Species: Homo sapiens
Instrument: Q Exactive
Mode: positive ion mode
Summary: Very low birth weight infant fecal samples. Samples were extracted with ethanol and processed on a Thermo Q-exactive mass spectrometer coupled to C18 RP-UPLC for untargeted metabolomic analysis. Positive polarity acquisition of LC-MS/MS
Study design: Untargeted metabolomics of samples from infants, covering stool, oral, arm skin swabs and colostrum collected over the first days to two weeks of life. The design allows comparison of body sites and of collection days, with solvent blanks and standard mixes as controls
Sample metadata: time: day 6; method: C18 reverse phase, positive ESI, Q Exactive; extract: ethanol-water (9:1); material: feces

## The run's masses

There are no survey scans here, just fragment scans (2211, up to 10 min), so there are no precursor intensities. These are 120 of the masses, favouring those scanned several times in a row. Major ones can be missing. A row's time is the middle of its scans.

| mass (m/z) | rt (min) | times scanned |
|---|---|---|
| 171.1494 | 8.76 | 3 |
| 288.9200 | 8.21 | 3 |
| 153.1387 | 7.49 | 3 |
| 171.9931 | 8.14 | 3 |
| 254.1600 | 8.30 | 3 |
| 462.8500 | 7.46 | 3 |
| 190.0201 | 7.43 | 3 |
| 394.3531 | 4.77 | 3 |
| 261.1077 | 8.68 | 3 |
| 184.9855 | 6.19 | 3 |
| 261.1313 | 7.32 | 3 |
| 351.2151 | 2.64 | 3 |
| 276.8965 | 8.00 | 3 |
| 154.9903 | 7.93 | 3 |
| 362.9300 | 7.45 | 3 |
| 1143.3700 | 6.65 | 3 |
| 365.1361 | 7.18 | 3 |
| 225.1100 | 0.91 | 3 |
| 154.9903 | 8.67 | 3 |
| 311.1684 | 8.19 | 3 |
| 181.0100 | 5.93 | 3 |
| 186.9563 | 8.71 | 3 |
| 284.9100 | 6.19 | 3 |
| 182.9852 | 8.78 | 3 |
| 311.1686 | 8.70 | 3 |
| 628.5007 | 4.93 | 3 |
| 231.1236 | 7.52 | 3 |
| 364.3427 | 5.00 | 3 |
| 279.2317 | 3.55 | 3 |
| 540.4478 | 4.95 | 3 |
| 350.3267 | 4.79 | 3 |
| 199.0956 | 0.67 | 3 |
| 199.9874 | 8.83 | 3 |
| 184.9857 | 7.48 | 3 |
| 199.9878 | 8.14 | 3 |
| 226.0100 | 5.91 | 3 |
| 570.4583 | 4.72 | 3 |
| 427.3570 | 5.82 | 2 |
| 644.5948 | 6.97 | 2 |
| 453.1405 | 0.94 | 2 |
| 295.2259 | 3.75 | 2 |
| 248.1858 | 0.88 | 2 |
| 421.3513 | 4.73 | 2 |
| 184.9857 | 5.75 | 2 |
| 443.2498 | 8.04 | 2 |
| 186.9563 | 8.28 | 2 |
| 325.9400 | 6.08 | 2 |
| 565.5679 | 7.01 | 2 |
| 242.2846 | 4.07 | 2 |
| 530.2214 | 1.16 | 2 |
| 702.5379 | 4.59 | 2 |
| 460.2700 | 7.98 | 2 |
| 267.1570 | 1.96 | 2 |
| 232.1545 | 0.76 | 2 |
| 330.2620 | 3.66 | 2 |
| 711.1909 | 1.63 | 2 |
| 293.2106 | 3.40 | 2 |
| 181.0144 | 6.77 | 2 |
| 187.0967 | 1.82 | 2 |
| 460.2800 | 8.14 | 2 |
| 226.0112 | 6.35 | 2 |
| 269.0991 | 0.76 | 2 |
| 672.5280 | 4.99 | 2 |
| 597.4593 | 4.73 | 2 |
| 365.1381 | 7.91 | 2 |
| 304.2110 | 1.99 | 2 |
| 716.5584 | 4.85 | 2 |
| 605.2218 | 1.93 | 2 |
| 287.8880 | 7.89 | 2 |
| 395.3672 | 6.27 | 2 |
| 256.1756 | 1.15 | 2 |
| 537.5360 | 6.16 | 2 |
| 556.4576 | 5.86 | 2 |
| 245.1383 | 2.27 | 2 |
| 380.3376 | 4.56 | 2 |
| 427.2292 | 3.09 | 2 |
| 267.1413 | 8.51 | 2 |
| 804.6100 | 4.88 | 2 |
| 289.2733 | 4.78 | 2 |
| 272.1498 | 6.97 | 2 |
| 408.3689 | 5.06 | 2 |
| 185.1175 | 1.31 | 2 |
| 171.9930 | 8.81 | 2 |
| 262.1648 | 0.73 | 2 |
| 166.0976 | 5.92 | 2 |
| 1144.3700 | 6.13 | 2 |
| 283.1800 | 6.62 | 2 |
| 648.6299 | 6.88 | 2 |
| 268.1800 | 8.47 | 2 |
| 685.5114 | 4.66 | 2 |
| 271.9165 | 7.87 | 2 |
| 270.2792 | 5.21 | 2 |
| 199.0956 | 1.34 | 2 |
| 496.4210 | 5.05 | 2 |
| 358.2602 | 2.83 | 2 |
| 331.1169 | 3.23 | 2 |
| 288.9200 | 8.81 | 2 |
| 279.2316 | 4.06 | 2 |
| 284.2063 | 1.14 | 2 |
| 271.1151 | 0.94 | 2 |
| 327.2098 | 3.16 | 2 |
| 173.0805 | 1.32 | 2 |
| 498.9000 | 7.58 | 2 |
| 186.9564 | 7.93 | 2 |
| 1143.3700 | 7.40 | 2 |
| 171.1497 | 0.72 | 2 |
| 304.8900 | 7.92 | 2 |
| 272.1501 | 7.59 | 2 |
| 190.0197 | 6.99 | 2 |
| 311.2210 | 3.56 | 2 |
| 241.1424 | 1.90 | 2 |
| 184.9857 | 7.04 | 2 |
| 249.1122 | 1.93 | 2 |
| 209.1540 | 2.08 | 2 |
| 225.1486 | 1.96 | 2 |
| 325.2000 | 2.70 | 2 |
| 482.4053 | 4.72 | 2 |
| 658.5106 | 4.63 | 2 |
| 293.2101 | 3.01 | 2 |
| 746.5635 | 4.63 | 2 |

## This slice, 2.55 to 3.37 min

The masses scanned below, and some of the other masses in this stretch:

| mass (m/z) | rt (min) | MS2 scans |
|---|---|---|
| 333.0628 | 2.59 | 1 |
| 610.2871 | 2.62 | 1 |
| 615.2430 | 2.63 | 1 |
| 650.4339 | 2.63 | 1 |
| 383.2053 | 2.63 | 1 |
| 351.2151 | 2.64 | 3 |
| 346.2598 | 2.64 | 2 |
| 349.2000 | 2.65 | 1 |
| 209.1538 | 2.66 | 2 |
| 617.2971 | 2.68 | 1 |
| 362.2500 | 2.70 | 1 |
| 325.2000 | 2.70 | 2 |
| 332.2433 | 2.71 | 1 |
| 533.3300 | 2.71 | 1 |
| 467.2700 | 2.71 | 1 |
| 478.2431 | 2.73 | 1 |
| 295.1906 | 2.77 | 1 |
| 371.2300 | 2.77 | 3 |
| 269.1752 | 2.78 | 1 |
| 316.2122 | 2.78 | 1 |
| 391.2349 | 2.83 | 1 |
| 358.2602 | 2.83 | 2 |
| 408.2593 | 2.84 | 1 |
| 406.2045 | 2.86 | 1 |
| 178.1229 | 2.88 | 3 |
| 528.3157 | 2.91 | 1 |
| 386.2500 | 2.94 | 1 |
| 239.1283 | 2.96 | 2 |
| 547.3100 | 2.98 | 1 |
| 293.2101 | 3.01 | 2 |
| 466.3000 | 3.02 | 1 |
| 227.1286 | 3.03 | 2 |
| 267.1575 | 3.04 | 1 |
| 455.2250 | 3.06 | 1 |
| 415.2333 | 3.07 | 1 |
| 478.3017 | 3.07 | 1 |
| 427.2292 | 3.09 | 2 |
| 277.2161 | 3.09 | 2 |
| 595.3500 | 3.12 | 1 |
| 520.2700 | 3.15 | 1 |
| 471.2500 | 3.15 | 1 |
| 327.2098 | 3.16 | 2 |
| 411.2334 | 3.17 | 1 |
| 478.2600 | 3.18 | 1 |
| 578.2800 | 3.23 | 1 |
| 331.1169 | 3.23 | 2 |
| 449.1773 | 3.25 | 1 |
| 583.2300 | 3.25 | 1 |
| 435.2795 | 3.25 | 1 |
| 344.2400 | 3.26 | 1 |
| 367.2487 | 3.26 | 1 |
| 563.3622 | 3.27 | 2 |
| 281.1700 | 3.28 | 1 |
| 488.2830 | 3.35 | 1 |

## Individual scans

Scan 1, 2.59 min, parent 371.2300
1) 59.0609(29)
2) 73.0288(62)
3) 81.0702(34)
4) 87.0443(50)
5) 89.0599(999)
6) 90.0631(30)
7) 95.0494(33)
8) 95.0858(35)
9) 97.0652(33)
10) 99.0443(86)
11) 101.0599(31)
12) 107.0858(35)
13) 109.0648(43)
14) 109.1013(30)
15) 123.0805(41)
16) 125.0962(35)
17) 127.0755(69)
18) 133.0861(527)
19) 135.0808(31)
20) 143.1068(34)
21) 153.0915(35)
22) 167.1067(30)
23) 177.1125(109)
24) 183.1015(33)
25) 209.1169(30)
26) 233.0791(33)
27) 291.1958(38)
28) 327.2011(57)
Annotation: Likely Octaethylene glycol, OCCOCCOCCOCCOCCOCCOCCOCCO or a close isomer (C16H34O9, [M+H]+). Class: Organooxygen compounds.
Annotated peaks:
  73.0288: C3H5O2+
  87.0443: C4H7O2+
  89.0599: C4H9O2+
  99.0443: C5H7O2+
  109.0648: C7H9O+
  123.0805: C8H11O+
  127.0755: C7H11O2+
  133.0861: C6H13O3+
  177.1125: C8H17O4+
  327.2011: C14H31O8+ loss of C2H4O
Chance of each structure for C16H34O9 [M+H]+:
  Octaethylene glycol, OCCOCCOCCOCCOCCOCCOCCOCCO (42%)
  other (58%)

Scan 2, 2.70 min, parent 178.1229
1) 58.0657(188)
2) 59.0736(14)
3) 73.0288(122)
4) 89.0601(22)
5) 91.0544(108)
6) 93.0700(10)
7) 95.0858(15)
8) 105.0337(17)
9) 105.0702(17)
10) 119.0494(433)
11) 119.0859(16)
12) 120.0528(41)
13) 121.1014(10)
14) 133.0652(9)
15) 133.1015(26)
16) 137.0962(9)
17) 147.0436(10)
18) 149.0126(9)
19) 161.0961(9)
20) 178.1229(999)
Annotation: Composition C11H16NO+; not identified further.
Annotated peaks:
  58.0657: C3H8N+
  91.0544: C7H7+ loss of C4H9NO
  119.0494: C8H7O+ loss of C3H9N
  133.1015: C10H13+ loss of CH3NO
  178.1229: C11H16NO+ (precursor)
Chance of each structure for C11H16NO [M]+:
  (2-formylphenyl)methyl-trimethylazanium, C[N+](C)(C)Cc1ccccc1C=O (16%)
  trimethyl(phenacyl)azanium, C[N+](C)(C)CC(=O)c1ccccc1 (9%)
  (3-formylphenyl)methyl-trimethylazanium, C[N+](C)(C)Cc1cccc(C=O)c1 (6%)
  other (69%)

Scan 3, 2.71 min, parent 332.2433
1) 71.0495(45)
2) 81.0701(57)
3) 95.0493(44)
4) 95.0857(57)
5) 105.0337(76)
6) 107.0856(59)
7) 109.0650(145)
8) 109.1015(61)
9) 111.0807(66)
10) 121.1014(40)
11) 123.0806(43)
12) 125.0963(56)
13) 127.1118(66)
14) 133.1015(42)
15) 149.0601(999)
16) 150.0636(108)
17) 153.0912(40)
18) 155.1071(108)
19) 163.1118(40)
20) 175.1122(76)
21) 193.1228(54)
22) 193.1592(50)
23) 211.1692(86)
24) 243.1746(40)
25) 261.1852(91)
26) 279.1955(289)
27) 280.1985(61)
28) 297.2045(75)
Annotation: C17H34NO5+; most likely C17H30O5 as [M+NH4]+. No structure assigned.
Annotated peaks:
  71.0495: C4H7O+
  81.0701: C6H9+
  95.0493: C6H7O+
  95.0857: C7H11+
  105.0337: C7H5O+
  107.0856: C8H11+
  109.0650: C7H9O+
  109.1015: C8H13+
  111.0807: C7H11O+
  121.1014: C9H13+
  123.0806: C8H11O+
  125.0963: C8H13O+
  127.1118: C8H15O+
  133.1015: C10H13+
  149.0601: C9H9O2+
  155.1071: C9H15O2+
  163.1118: C11H15O+
  175.1122: C12H15O+
  211.1692: C13H23O2+
  243.1746: C17H23O+
  261.1852: C17H25O2+
  279.1955: C17H27O3+ loss of 2 H2O + NH3
  297.2045: C17H29O4+ loss of H2O + NH3

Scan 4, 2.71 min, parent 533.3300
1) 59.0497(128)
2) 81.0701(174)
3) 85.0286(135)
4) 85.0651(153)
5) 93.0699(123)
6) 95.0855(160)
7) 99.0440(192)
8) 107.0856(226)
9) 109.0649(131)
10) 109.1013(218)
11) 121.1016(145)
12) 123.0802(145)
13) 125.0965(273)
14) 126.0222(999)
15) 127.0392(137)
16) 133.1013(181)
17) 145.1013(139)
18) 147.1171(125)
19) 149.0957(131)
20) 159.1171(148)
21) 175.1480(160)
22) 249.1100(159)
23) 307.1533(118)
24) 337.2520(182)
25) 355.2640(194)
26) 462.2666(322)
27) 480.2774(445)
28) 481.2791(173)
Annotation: Small ions: 159.1171 C12H15+, 147.1171 C11H15+, 145.1013 C11H13+, 133.1013 C10H13+, 125.0965 C8H13O+, 121.1016 C9H13+, 109.1013 C8H13+, 107.0856 C8H11+, 95.0855 C7H11+, 93.0699 C7H9+, 85.0286 C4H5O2+, 81.0701 C6H9+, 59.0497 C3H7O+. No confident formula. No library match.

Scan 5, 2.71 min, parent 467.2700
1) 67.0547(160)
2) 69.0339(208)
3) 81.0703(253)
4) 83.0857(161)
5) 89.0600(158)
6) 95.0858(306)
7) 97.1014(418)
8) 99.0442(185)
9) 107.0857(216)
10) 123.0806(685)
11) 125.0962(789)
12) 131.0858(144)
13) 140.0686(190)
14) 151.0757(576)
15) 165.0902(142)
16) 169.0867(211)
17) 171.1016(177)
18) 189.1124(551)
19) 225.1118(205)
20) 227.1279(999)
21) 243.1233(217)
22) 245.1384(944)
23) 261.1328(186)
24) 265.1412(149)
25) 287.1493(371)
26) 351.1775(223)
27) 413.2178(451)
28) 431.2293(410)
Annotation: Small ions: 131.0858 C10H11+, 107.0857 C8H11+, 97.1014 C7H13+, 95.0858 C7H11+, 89.0600 C4H9O2+, 83.0857 C6H11+, 81.0703 C6H9+, 69.0339 C4H5O+, 67.0547 C5H7+. Possible markers: 89.0600 (polyethylene glycol unit). No confident formula. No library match.

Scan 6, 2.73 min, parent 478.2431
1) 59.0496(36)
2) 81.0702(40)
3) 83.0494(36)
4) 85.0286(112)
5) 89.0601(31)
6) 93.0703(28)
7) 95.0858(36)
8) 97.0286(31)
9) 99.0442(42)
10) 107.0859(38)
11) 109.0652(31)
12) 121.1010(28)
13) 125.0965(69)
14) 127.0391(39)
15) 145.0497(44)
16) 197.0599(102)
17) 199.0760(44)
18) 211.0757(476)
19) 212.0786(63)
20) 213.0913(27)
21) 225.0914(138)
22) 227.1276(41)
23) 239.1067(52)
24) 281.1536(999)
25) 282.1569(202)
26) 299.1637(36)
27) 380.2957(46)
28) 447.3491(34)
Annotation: C25H36NO8+; most likely C25H32O8 as [M+NH4]+. No structure assigned. A better scan would help confirm this.
Annotated peaks:
  85.0286: C4H5O2+
  99.0442: C5H7O2+
  125.0965: C8H13O+
  145.0497: C6H9O4+
  197.0599: C13H9O2+
  199.0760: C13H11O2+
  211.0757: C14H11O2+
  225.0914: C15H13O2+
  227.1276: C12H19O4+
  239.1067: C16H15O2+
  281.1536: C19H21O2+

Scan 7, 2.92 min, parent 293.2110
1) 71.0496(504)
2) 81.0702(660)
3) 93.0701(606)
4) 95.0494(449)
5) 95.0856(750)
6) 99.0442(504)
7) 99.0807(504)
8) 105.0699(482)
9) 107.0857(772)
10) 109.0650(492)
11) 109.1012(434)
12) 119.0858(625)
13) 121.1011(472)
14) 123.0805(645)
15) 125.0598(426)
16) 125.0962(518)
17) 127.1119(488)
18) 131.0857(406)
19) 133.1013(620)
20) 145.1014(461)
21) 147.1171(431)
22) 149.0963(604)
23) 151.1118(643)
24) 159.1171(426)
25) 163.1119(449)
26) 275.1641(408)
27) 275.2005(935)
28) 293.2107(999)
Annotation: Composition C18H29O3+; not identified further. Class: Fatty Acyls.
Annotated peaks:
  71.0496: C4H7O+
  81.0702: C6H9+
  93.0701: C7H9+
  95.0494: C6H7O+
  95.0856: C7H11+
  99.0442: C5H7O2+
  99.0807: C6H11O+
  105.0699: C8H9+
  107.0857: C8H11+
  109.0650: C7H9O+
  109.1012: C8H13+
  119.0858: C9H11+
  121.1011: C9H13+
  123.0805: C8H11O+
  125.0598: C7H9O2+
  125.0962: C8H13O+
  127.1119: C8H15O+
  131.0857: C10H11+
  133.1013: C10H13+
  145.1014: C11H13+
  147.1171: C11H15+
  149.0963: C10H13O+
  151.1118: C10H15O+
  159.1171: C12H15+
  163.1119: C11H15O+
  275.2005: C18H27O2+ loss of H2O
  293.2107: C18H29O3+ (precursor)

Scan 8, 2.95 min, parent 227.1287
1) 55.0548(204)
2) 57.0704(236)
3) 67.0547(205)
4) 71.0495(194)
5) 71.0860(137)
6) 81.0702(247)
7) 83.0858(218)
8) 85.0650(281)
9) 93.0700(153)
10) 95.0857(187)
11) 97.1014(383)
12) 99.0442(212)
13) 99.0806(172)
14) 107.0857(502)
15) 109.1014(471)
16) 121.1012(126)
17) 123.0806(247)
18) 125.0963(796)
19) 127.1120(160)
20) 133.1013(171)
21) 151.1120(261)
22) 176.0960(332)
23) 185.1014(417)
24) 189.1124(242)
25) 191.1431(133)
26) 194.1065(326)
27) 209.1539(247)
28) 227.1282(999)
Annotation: Composition C12H19O4+; not identified further. Possibly formed in the source.
Annotated peaks:
  55.0548: C4H7+
  57.0704: C4H9+
  67.0547: C5H7+
  71.0495: C4H7O+
  71.0860: C5H11+
  81.0702: C6H9+
  83.0858: C6H11+
  85.0650: C5H9O+
  93.0700: C7H9+
  95.0857: C7H11+
  97.1014: C7H13+
  99.0442: C5H7O2+
  99.0806: C6H11O+
  107.0857: C8H11+
  109.1014: C8H13+
  121.1012: C9H13+
  123.0806: C8H11O+
  125.0963: C8H13O+
  127.1120: C8H15O+
  133.1013: C10H13+ loss of C2H6O4
  151.1120: C10H15O+ loss of C2H4O3
  189.1124: C9H17O4+ loss of C3H2
  227.1282: C12H19O4+ (precursor)

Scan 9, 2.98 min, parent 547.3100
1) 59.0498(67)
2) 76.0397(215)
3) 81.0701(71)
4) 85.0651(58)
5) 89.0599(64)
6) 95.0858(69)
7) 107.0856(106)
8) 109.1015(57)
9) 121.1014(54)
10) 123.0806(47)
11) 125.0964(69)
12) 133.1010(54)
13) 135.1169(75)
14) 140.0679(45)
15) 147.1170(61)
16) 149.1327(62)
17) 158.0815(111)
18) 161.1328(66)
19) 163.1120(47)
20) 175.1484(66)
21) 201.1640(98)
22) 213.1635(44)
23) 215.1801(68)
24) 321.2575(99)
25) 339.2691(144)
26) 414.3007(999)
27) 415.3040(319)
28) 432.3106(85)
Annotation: Small ions: 161.1328 C12H17+, 149.1327 C11H17+, 147.1170 C11H15+, 135.1169 C10H15+, 133.1010 C10H13+, 121.1014 C9H13+, 109.1015 C8H13+, 107.0856 C8H11+, 95.0858 C7H11+, 89.0599 C4H9O2+, 81.0701 C6H9+, 76.0397 C2H6NO2+, 59.0498 C3H7O+. No confident formula. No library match.

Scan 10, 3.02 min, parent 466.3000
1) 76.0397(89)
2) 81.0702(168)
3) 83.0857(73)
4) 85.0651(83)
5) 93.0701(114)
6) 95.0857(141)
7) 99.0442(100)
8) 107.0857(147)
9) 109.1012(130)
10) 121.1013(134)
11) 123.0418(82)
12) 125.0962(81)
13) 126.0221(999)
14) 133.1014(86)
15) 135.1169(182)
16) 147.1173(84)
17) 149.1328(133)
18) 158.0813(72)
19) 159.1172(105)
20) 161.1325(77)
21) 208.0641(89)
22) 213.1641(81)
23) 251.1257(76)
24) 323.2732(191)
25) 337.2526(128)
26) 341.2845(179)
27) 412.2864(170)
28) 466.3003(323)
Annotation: Composition C26H44NO4S+; not identified further. Class: Steroids and steroid derivatives.
Annotated peaks:
  76.0397: C2H6NO2+
  81.0702: C6H9+
  83.0857: C6H11+
  85.0651: C5H9O+
  93.0701: C7H9+
  95.0857: C7H11+
  99.0442: C5H7O2+
  107.0857: C8H11+
  109.1012: C8H13+
  121.1013: C9H13+
  125.0962: C8H13O+
  126.0221: C2H8NO3S+
  133.1014: C10H13+
  135.1169: C10H15+
  147.1173: C11H15+
  149.1328: C11H17+
  158.0813: C7H12NO3+
  159.1172: C12H15+
  161.1325: C12H17+
  208.0641: C7H14NO4S+
  213.1641: C16H21+
  323.2732: C24H35+
  337.2526: C24H33O+
  341.2845: C24H37O+
  466.3003: C26H44NO4S+ (precursor)

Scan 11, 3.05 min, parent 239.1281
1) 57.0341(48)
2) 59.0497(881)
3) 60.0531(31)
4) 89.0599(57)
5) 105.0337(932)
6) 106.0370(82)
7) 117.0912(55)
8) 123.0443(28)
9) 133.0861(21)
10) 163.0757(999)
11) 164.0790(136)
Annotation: C13H19O4+; most likely C13H18O4 as [M+H]+. No structure assigned.
Annotated peaks:
  57.0341: C3H5O+
  59.0497: C3H7O+
  89.0599: C4H9O2+
  105.0337: C7H5O+
  117.0912: C6H13O2+
  163.0757: C10H11O2+ loss of C3H8O2
Chance of each structure for C13H18O4 [M+H]+:
  2-[2-(2-methoxyethoxy)ethoxy]-1-phenylethanone, COCCOCCOCC(=O)c1ccccc1 (14%)
  1-(2-hydroxypropoxy)propan-2-yl benzoate, CC(O)COCC(C)OC(=O)c1ccccc1 (9%)
  other (77%)

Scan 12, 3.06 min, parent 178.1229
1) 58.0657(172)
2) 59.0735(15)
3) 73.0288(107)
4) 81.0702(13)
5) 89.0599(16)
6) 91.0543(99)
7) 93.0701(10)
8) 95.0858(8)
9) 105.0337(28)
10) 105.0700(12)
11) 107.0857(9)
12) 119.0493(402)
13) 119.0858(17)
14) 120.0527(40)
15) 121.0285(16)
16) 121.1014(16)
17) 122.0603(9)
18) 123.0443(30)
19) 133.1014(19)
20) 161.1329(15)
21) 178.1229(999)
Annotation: Composition C11H16NO+; not identified further.
Annotated peaks:
  58.0657: C3H8N+
  91.0543: C7H7+ loss of C4H9NO
  105.0337: C7H5O+ loss of C4H11N
  119.0493: C8H7O+ loss of C3H9N
  119.0858: C9H11+ loss of C2H5NO
  133.1014: C10H13+ loss of CH3NO
  178.1229: C11H16NO+ (precursor)
Chance of each structure for C11H16NO [M]+:
  (2-formylphenyl)methyl-trimethylazanium, C[N+](C)(C)Cc1ccccc1C=O (16%)
  trimethyl(phenacyl)azanium, C[N+](C)(C)CC(=O)c1ccccc1 (9%)
  (3-formylphenyl)methyl-trimethylazanium, C[N+](C)(C)Cc1cccc(C=O)c1 (6%)
  other (69%)

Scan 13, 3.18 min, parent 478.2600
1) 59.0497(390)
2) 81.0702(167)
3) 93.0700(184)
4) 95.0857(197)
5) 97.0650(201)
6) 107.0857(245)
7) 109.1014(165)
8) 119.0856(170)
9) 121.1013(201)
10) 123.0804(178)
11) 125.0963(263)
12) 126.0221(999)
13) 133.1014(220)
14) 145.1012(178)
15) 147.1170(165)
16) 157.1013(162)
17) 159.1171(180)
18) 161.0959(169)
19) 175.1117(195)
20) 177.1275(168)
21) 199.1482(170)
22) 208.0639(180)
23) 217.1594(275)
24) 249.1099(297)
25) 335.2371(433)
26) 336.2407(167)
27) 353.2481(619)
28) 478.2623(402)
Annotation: C26H40NO5S+; most likely C26H39NO5S as [M+H]+. No structure assigned. Class: Steroids and steroid derivatives.
Annotated peaks:
  59.0497: C3H7O+
  81.0702: C6H9+
  93.0700: C7H9+
  95.0857: C7H11+
  97.0650: C6H9O+
  107.0857: C8H11+
  109.1014: C8H13+
  119.0856: C9H11+
  121.1013: C9H13+
  123.0804: C8H11O+
  125.0963: C8H13O+
  126.0221: C2H8NO3S+
  133.1014: C10H13+
  145.1012: C11H13+
  147.1170: C11H15+
  157.1013: C12H13+
  159.1171: C12H15+
  161.0959: C11H13O+
  175.1117: C12H15O+
  177.1275: C12H17O+
  199.1482: C15H19+
  208.0639: C7H14NO4S+
  217.1594: C15H21O+
  335.2371: C24H31O+
  353.2481: C24H33O2+
  478.2623: C26H40NO5S+ (precursor)
Chance of each structure:
  CC(CCC(=O)NCCS(=O)(=O)O)C1CCC2C3C=CC4=CC(=O)CCC4(C)C3CCC12C as [M+H]+ (in silico) (16%)
  CC(CCC(=O)NCCS(=O)(=O)O)C1CCC2C3C(O)CC4=CC(=O)CCC4(C)C3CCC12C as [M+H-H2O]+ (5%)
  other (79%)

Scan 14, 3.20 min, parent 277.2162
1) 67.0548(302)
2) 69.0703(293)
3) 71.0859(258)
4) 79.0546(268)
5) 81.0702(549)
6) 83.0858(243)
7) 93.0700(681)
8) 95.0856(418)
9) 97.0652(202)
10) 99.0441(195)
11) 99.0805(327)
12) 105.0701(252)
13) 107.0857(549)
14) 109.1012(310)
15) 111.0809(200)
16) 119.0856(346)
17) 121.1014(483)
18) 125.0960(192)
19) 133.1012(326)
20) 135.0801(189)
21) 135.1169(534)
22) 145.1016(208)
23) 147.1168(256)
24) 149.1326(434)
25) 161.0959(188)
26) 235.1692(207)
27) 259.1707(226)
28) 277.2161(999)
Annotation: Composition C18H29O2+; not identified further.
Annotated peaks:
  67.0548: C5H7+
  69.0703: C5H9+
  71.0859: C5H11+
  79.0546: C6H7+
  81.0702: C6H9+
  83.0858: C6H11+
  93.0700: C7H9+
  95.0856: C7H11+
  97.0652: C6H9O+
  99.0441: C5H7O2+
  99.0805: C6H11O+
  105.0701: C8H9+
  107.0857: C8H11+
  109.1012: C8H13+
  111.0809: C7H11O+
  119.0856: C9H11+
  121.1014: C9H13+
  125.0960: C8H13O+
  133.1012: C10H13+
  135.0801: C9H11O+
  135.1169: C10H15+
  145.1016: C11H13+
  147.1168: C11H15+
  149.1326: C11H17+
  161.0959: C11H13O+
  235.1692: C15H23O2+ loss of C3H6
  277.2161: C18H29O2+ (precursor)

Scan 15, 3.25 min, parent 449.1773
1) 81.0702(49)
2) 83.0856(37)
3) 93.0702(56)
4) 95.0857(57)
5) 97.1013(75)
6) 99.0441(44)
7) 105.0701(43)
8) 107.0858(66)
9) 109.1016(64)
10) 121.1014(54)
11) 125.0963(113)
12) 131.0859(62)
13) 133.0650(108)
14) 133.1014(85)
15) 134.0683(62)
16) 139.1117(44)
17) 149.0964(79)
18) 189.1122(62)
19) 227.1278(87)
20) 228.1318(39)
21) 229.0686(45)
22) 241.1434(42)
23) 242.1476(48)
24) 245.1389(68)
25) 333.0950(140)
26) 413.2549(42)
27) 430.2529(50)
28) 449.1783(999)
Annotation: C21H30NaO9+; most likely C21H30O9 as [M+Na]+. No structure assigned. Another ion of the same compound would help confirm this.
Annotated peaks:
  81.0702: C6H9+
  83.0856: C6H11+
  93.0702: C7H9+
  95.0857: C7H11+
  97.1013: C7H13+
  99.0441: C5H7O2+
  105.0701: C8H9+
  107.0858: C8H11+
  109.1016: C8H13+
  121.1014: C9H13+
  125.0963: C8H13O+
  131.0859: C10H11+
  133.0650: C9H9O+
  133.1014: C10H13+
  139.1117: C9H15O+
  149.0964: C10H13O+
  189.1122: C9H17O4+
  227.1278: C12H19O4+
  229.0686: C8H14NaO6+
  241.1434: C13H21O4+
  245.1389: C12H21O5+
  333.0950: C15H18NaO7+
  449.1783: C21H30NaO9+ (precursor)

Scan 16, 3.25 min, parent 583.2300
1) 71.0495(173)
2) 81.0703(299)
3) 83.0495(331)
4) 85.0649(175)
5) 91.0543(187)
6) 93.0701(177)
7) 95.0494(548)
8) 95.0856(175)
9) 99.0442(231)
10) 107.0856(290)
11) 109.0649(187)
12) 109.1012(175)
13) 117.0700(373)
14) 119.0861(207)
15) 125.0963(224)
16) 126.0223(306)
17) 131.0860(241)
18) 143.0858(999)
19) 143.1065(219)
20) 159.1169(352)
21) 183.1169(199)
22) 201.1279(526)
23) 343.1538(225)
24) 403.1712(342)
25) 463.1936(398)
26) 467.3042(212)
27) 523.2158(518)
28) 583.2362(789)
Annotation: Small ions: 159.1169 C12H15+, 143.0858 C11H11+, 131.0860 C10H11+, 119.0861 C9H11+, 117.0700 C9H9+, 109.1012 C8H13+, 107.0856 C8H11+, 95.0856 C7H11+, 93.0701 C7H9+, 91.0543 C7H7+, 81.0703 C6H9+, 71.0495 C4H7O+. Possible markers: 91.0543 (benzyl or tropylium). No confident formula. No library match.

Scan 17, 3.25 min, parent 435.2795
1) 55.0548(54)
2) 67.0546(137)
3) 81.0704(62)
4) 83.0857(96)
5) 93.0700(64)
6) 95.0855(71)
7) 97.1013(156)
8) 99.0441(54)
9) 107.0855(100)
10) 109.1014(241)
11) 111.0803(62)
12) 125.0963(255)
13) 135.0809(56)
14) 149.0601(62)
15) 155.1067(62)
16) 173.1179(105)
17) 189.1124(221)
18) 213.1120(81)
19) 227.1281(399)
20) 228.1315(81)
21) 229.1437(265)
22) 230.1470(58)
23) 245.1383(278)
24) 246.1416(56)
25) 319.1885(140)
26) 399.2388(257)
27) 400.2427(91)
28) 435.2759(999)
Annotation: Small ions: 173.1179 C9H17O3+, 135.0809 C9H11O+, 109.1014 C8H13+, 107.0855 C8H11+, 97.1013 C7H13+, 95.0855 C7H11+, 93.0700 C7H9+, 83.0857 C6H11+, 81.0704 C6H9+, 67.0546 C5H7+, 55.0548 C4H7+. No confident formula. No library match.

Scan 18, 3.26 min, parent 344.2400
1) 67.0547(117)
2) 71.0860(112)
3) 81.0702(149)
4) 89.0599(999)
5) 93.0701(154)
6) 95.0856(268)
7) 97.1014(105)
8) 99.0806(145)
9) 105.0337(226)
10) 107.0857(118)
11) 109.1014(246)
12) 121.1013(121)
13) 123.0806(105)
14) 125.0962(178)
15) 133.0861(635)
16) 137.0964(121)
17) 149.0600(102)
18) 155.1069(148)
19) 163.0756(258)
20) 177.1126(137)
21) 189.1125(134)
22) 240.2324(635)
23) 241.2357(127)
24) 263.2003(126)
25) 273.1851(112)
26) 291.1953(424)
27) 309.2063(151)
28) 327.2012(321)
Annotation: Small ions: 121.1013 C9H13+, 109.1014 C8H13+, 107.0857 C8H11+, 97.1014 C7H13+, 95.0856 C7H11+, 93.0701 C7H9+, 89.0599 C4H9O2+, 81.0702 C6H9+, 71.0860 C5H11+, 67.0547 C5H7+. Possible markers: 89.0599 (polyethylene glycol unit). No confident formula. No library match.

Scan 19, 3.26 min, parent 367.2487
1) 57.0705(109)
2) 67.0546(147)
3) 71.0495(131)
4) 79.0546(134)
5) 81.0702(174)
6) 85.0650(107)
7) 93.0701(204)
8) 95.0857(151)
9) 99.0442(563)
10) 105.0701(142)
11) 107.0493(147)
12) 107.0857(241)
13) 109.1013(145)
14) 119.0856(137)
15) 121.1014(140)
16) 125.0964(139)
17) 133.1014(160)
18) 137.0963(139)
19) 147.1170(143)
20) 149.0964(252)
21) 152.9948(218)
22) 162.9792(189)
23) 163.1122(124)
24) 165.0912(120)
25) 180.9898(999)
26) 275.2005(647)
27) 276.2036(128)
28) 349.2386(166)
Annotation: Composition C21H35O5+; not identified further.
Annotated peaks:
  57.0705: C4H9+
  67.0546: C5H7+
  71.0495: C4H7O+
  79.0546: C6H7+
  81.0702: C6H9+
  85.0650: C5H9O+
  93.0701: C7H9+
  95.0857: C7H11+
  99.0442: C5H7O2+
  105.0701: C8H9+
  107.0493: C7H7O+
  107.0857: C8H11+
  109.1013: C8H13+
  119.0856: C9H11+
  121.1014: C9H13+
  125.0964: C8H13O+
  133.1014: C10H13+
  137.0963: C9H13O+
  147.1170: C11H15+
  149.0964: C10H13O+
  163.1122: C11H15O+
  165.0912: C10H13O2+
  275.2005: C18H27O2+ loss of C3H8O3
  349.2386: C21H33O4+ loss of H2O

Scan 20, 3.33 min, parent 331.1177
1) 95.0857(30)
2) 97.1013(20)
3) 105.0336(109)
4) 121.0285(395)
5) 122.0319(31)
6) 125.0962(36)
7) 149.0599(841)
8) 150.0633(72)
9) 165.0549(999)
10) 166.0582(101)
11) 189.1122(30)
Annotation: C18H19O6+; most likely C18H18O6 as [M+H]+. No structure assigned. Class: Benzene and substituted derivatives.
Annotated peaks:
  105.0336: C7H5O+
  121.0285: C7H5O2+
  149.0599: C9H9O2+
  165.0549: C9H9O3+
Chance of each structure for C18H18O6 [M+H]+:
  O=C(OCCOCCOC(=O)c1ccc(O)cc1)c1ccccc1 (in silico) (15%)
  O=C(OCCOCCOC(=O)c1ccccc1O)c1ccccc1 (in silico) (3%)
  other (82%)

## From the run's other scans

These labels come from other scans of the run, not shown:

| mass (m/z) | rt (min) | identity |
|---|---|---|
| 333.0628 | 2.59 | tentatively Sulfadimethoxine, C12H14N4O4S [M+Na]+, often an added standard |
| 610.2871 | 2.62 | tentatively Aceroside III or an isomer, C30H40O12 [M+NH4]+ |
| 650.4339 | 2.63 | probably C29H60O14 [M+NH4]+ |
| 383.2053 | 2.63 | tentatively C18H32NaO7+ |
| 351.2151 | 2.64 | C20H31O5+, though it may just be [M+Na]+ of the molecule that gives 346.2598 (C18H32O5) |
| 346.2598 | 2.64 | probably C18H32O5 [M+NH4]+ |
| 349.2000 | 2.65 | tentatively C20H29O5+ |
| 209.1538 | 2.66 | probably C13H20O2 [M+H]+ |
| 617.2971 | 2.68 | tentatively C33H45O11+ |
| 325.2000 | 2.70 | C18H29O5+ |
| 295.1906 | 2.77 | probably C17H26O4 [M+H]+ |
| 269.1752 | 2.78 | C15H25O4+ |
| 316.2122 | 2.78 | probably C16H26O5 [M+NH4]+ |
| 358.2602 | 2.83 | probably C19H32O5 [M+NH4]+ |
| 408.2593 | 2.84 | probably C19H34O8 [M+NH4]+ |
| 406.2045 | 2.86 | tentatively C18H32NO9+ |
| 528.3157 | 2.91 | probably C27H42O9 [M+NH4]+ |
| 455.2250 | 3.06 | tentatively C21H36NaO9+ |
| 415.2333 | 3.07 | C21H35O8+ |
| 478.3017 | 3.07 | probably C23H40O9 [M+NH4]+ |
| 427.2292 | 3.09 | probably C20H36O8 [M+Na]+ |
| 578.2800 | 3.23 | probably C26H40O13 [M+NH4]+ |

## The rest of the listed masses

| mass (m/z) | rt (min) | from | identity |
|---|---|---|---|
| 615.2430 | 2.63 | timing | probably [M+Na]+ of the molecule that gives 610.2871 (tentatively Aceroside III or an isomer) |
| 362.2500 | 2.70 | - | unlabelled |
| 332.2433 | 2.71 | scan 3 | probably C17H30O5 [M+NH4]+ |
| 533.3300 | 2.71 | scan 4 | unlabelled |
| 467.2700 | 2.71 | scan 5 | unlabelled |
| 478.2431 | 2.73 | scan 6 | probably C25H32O8 [M+NH4]+ |
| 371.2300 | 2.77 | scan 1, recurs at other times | likely Octaethylene glycol or an isomer, C16H34O9 [M+H]+, usually a lab contaminant (perhaps background, or a peak's tail) |
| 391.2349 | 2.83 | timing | probably [M+H]+ of the molecule that gives 408.2593 (C19H34O8) |
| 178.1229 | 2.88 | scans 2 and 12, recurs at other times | C11H16NO+ (perhaps background, or a peak's tail) |
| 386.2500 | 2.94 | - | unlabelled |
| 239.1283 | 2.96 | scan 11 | probably C13H18O4 [M+H]+ |
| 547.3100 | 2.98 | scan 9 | unlabelled |
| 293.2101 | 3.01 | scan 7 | C18H29O3+ |
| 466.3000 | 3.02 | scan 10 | C26H44NO4S+ |
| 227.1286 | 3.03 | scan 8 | C12H19O4+ |
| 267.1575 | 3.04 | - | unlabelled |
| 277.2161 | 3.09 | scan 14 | C18H29O2+ |
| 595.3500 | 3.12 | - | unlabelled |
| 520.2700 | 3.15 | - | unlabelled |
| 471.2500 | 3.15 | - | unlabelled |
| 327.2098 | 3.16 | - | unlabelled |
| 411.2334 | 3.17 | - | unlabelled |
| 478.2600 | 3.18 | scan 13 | probably C26H39NO5S [M+H]+ |
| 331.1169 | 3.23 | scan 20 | probably C18H18O6 [M+H]+ |
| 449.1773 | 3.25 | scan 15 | probably C21H30O9 [M+Na]+ |
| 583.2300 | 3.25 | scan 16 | unlabelled |
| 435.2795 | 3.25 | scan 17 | unlabelled |
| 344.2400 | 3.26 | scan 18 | unlabelled |
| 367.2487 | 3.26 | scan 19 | C21H35O5+ |
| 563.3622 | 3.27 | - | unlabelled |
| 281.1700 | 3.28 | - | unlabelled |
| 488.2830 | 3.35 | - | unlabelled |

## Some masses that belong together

- At 2.62 min, 2 masses probably come from one molecule, tentatively Aceroside III or an isomer (C30H40O12): 610.2871 [M+NH4]+ and 615.2430 [M+Na]+.
- At 2.84 min, 2 masses probably come from one molecule, C19H34O8: 408.2593 [M+NH4]+ and 391.2349 [M+H]+.